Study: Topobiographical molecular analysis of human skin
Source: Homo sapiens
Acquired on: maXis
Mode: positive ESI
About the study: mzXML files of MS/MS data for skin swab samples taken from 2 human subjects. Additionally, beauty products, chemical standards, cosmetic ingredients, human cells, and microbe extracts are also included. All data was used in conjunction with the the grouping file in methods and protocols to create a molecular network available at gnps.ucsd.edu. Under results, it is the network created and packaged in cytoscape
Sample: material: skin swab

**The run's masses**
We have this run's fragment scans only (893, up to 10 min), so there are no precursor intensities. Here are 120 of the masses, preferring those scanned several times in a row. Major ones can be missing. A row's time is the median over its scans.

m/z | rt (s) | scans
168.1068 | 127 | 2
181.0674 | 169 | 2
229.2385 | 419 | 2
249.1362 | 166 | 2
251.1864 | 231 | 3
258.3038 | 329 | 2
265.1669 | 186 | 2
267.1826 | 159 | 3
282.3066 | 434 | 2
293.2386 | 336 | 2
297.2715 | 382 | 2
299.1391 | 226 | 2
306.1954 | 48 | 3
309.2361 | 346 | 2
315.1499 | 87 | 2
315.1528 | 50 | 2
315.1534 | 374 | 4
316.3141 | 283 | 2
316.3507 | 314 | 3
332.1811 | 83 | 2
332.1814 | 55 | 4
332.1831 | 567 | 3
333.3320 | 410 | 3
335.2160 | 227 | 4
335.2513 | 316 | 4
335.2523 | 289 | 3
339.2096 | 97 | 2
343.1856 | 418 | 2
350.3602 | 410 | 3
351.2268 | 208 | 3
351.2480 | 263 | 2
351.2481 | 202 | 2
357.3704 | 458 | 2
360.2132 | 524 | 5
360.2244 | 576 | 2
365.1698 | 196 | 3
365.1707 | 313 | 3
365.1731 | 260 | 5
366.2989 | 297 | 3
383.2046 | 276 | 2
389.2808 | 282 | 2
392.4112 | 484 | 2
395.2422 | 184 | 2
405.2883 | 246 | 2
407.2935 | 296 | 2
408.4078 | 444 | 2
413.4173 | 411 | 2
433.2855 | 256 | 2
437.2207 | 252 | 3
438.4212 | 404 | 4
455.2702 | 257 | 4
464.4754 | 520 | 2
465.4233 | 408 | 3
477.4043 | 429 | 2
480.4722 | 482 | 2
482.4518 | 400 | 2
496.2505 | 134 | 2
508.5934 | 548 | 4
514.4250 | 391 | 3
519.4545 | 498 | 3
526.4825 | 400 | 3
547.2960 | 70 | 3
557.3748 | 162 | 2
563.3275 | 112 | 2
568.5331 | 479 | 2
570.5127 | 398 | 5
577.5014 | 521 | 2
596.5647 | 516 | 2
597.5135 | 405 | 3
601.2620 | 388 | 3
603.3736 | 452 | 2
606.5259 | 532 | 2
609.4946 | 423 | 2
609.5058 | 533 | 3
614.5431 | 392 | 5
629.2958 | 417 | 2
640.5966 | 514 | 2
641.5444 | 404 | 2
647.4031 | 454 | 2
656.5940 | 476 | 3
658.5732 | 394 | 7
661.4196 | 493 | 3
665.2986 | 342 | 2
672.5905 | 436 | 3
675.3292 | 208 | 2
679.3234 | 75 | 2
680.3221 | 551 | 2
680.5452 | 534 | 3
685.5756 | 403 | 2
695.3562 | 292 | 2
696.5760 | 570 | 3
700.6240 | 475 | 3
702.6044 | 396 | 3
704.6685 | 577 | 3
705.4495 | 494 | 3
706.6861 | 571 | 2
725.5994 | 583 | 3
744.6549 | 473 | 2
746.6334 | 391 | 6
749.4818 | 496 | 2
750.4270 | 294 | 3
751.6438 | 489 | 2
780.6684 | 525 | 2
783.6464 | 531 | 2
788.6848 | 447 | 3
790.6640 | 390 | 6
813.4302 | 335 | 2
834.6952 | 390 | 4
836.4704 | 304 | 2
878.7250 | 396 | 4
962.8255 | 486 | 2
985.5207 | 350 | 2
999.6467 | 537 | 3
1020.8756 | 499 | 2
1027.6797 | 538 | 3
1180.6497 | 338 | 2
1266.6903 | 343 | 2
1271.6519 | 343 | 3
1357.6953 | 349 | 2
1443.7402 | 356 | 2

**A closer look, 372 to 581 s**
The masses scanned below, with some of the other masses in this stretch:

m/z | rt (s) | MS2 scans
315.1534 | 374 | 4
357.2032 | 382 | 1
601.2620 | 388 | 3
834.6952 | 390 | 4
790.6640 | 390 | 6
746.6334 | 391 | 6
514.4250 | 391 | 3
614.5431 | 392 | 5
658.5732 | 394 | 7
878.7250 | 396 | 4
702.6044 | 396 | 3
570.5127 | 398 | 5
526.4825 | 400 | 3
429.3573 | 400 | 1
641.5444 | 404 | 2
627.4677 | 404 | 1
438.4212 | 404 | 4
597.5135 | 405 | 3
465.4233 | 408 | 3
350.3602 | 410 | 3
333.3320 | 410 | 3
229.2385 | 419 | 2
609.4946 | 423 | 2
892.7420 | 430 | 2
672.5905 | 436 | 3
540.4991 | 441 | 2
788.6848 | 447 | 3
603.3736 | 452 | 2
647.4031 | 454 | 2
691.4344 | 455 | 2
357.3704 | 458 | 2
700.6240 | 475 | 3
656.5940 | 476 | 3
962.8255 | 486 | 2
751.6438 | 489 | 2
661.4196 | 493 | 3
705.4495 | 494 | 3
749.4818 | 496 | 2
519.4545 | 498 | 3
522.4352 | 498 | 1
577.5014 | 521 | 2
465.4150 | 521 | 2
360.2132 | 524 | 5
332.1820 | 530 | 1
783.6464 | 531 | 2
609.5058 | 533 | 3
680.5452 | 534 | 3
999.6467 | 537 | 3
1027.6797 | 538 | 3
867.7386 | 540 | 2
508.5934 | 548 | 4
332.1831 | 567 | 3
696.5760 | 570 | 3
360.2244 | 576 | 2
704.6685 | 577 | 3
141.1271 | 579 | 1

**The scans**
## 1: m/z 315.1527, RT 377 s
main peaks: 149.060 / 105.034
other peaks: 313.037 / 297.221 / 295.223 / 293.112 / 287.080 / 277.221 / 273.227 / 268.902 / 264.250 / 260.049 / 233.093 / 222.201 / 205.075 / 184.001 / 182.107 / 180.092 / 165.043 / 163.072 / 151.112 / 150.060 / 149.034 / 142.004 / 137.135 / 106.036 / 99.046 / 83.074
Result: Peaks explained: 149.060 C9H9O2+, 105.034 C7H5O+. Ion formula probably C17H24NaO4+. Estimated probability 0.54.
Structure candidates for C17H24O4 [M+Na]+, most likely first: 2-octanoyloxyethyl benzoate, CCCCCCCC(=O)OCCOC(=O)c1ccccc1 19%; 2-(2-ethylhexanoyloxy)ethyl benzoate, CCCCC(CC)C(=O)OCCOC(=O)c1ccccc1 5%; none of these 76%

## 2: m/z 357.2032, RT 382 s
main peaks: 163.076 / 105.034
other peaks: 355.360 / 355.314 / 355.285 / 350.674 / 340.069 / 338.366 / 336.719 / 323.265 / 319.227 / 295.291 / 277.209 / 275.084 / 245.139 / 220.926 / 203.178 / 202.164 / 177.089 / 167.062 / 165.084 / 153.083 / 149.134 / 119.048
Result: Ion formula probably C22H29O4+. This scan alone may not settle the call.

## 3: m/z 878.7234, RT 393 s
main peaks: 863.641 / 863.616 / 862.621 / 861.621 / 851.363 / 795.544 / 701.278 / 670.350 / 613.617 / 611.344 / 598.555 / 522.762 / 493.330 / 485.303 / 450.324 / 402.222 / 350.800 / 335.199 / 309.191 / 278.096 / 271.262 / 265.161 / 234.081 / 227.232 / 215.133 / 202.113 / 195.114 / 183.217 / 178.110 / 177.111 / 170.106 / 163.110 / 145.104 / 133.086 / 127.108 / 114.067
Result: Assigned ions: 335.199 C23H27O2+, 265.161 C12H25O6+. Ion formula probably C56H96NO6+.

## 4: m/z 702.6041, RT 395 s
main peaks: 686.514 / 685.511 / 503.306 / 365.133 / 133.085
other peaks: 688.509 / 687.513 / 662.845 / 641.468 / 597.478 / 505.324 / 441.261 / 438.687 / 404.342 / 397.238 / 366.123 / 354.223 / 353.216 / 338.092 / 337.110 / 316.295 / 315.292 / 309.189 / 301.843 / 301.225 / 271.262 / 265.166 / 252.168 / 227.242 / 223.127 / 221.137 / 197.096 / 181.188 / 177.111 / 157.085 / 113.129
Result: Fragments: 271.262 C17H35O2+, 197.096 C14H13O+, 157.085 C8H13O3+. Ion formula probably C44H80NO5+.

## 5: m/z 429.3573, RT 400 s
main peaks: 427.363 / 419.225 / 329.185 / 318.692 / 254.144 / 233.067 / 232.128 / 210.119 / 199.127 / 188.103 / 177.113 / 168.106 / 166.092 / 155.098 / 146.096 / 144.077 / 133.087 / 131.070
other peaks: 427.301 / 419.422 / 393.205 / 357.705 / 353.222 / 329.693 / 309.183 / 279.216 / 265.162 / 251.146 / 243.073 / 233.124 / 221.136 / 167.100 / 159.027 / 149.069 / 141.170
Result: Assigned ions: 279.216 C14H31O5+, 131.070 C6H11O3+. Ion formula probably C25H49O5+.

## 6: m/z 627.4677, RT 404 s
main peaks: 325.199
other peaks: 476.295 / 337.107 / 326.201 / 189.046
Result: Tentatively CCCCCCCCCCCCOCCOCCOCCOCCOCCOCCOCCOCCOCCOCCO or a related isomer (C32H66O11, [M+H]+). This scan alone may not settle the call. Estimated probability 0.65.

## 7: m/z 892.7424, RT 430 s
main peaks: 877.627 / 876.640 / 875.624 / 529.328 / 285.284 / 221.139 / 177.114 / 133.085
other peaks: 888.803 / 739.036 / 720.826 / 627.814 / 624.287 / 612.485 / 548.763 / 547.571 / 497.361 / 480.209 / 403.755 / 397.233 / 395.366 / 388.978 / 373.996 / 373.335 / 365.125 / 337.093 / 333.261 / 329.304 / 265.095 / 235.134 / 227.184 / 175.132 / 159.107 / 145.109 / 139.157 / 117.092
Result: Ion formula probably C57H98NO6+. This scan alone may not settle the call.

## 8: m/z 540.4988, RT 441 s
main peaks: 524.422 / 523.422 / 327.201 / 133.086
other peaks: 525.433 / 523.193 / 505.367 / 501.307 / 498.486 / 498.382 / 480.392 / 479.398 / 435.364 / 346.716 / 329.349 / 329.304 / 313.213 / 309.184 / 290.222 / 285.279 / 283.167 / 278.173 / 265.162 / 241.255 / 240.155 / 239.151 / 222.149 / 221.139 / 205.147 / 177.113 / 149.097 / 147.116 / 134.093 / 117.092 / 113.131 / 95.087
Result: Assigned product ions: 329.304 C20H41O3+, 285.279 C18H37O2+. Ion formula probably C33H66NO4+. Much of the strong signal is not assigned to this ion.

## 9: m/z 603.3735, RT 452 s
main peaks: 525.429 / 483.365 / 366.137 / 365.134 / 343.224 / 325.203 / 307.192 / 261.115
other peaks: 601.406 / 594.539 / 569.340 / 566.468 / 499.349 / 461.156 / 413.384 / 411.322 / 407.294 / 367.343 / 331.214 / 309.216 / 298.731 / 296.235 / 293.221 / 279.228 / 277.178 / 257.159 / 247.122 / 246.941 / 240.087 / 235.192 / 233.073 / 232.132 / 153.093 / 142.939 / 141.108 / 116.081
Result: Ion formula probably C28H59O11S+. Another ion of the same compound would help confirm this.

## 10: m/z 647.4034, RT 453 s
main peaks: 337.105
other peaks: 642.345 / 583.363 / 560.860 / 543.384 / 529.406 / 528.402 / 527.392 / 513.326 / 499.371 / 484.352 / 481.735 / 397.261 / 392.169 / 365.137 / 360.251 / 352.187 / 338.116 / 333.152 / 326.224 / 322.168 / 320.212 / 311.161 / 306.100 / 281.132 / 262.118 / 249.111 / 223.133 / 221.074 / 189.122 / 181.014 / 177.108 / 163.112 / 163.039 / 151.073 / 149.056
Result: Ion formula probably C30H63O12S+. Another ion of the same compound would help confirm this.

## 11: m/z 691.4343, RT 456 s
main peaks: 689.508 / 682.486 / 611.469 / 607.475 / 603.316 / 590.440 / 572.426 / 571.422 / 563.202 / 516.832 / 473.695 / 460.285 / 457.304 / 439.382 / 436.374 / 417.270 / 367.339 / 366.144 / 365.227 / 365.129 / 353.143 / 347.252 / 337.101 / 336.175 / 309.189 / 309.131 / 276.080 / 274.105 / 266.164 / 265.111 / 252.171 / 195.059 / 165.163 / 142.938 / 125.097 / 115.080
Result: Ion formula probably C32H67O13S+. Another ion of the same compound would help confirm this.

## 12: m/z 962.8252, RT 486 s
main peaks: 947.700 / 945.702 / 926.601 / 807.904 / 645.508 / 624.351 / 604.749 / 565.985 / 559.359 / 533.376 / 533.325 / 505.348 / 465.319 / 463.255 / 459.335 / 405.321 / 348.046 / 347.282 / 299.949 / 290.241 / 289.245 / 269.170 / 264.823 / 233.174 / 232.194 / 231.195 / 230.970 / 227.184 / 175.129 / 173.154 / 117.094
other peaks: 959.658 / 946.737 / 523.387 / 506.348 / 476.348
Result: Ion formula probably C62H108NO6+. This scan alone may not settle the call.

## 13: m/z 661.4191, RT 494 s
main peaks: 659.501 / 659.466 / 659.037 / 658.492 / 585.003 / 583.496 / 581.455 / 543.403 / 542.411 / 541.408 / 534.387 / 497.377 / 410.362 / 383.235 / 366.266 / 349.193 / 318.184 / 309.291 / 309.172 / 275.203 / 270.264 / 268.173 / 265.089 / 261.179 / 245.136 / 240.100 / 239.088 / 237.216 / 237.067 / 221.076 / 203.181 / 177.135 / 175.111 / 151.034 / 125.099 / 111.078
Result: Ion formula probably C31H65O12S+. Another ion of the same compound would help confirm this.

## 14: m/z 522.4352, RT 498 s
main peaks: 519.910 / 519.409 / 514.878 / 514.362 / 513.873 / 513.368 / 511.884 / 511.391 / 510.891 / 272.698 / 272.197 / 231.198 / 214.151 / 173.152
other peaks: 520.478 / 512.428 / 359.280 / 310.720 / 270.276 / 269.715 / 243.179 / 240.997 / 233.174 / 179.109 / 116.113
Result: Ion formula probably C28H60NO7+. This scan alone may not settle the call.

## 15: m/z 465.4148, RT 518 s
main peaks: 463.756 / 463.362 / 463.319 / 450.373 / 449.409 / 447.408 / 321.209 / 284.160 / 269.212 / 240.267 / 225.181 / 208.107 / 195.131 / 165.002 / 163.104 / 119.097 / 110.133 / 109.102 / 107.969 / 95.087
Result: Ion formula probably C26H57O6+. Another ion of the same compound would help confirm this.

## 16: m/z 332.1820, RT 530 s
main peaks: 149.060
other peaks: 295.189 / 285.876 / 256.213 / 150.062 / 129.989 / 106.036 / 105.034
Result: Ion formula probably C19H26NO4+. This scan alone may not settle the call. Estimated probability 0.66.

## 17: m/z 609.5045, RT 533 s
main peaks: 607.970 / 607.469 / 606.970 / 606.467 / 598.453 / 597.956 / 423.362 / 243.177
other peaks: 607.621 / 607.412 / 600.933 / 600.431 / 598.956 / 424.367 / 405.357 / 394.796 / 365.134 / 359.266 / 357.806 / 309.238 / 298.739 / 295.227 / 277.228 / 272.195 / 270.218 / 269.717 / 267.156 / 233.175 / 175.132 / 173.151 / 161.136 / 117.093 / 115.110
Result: Ion formula probably C32H69N2O8+. Another ion of the same compound would help confirm this.

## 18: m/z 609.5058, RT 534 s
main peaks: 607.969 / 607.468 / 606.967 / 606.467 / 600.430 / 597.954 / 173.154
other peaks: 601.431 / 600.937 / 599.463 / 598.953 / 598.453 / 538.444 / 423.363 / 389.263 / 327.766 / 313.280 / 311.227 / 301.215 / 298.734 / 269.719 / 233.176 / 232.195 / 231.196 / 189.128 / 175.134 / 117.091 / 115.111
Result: Ion formula probably C32H69N2O8+. Another ion of the same compound would help confirm this.

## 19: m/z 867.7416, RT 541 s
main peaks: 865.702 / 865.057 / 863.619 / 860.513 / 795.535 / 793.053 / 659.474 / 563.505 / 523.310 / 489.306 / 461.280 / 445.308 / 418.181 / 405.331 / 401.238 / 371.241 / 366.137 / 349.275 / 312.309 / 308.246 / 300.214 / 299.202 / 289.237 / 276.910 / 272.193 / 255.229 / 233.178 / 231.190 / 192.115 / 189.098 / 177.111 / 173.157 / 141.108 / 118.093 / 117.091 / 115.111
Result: Ion formula probably C56H99O6+.

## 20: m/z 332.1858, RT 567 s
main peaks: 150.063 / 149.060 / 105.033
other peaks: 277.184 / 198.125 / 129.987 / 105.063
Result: Ion formula probably C19H26NO4+. This scan alone may not settle the call. Estimated probability 0.70.

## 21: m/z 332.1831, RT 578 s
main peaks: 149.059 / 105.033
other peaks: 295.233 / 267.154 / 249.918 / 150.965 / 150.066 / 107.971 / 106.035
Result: Ion formula probably C19H26NO4+. This scan alone may not settle the call. Estimated probability 0.71.

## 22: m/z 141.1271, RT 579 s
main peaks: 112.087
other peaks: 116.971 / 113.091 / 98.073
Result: Ion formula probably C9H17O+. Estimated probability 0.62.
Structure candidates for C9H16O [M+H]+, most likely first: 3-nonen-2-one, CCCCCC=CC(C)=O 10%; none of these 90%

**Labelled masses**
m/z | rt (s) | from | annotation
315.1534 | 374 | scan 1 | tentatively C17H24NaO4+
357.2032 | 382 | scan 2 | tentatively C22H29O4+
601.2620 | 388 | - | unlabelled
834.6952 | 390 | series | probably a PEG-type polymer or detergent, in a series with steps of C2H4O
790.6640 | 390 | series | probably a PEG-type polymer or detergent, in a series with steps of C2H4O
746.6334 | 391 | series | probably a PEG-type polymer or detergent, in a series with steps of C2H4O
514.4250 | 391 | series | probably a PEG-type polymer or detergent, in a series with steps of C2H4O
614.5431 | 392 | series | probably a PEG-type polymer or detergent, in a series with steps of C2H4O
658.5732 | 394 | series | probably a PEG-type polymer or detergent, in a series with steps of C2H4O
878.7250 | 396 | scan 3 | tentatively C56H96NO6+, in a PEG-type series, so probably a contaminant
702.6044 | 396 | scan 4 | tentatively C44H80NO5+, in a PEG-type series, so probably a contaminant
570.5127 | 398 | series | probably a PEG-type polymer or detergent, in a series with steps of C2H4O
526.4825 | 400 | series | probably a PEG-type polymer or detergent, in a series with steps of C2H4O
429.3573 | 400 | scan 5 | tentatively C25H49O5+
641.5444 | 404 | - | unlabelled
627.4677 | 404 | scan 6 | tentatively CCCCCCCCCCCCOCCOCCOCCOCCOCCOCCOCCOCCOCCOCCO or an isomer, C32H66O11 [M+H]+, usually a lab contaminant
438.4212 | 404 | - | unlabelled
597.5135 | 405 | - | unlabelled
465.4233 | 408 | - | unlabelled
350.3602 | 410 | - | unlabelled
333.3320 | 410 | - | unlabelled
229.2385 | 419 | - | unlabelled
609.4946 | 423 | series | probably a PEG-type polymer or detergent, in a series with steps of C2H4O
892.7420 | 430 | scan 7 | tentatively C57H98NO6+
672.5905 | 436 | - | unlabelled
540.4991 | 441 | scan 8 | tentatively C33H66NO4+ (the spectrum may be mixed)
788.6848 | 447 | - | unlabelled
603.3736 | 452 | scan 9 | tentatively C28H59O11S+, in a PEG-type series, so probably a contaminant
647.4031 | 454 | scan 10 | tentatively C30H63O12S+, in a PEG-type series, so probably a contaminant
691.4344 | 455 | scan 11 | tentatively C32H67O13S+, in a PEG-type series, so probably a contaminant
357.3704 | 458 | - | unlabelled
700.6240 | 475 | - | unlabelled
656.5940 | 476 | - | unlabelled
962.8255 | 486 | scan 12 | tentatively C62H108NO6+
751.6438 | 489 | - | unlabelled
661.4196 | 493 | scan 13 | tentatively C31H65O12S+
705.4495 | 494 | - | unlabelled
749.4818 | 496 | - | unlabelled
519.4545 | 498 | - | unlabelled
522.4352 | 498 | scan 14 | tentatively C28H60NO7+
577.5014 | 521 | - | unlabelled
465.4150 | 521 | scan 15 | tentatively C26H57O6+
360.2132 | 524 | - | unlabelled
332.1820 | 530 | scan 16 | tentatively C19H26NO4+
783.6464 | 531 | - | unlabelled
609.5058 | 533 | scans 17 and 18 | tentatively C32H69N2O8+
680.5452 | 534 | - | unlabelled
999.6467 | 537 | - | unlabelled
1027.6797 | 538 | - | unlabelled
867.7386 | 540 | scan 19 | tentatively C56H99O6+
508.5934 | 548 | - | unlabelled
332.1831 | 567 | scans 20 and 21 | tentatively C19H26NO4+
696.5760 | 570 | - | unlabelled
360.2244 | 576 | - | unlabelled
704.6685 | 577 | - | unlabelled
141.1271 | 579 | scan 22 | tentatively C9H17O+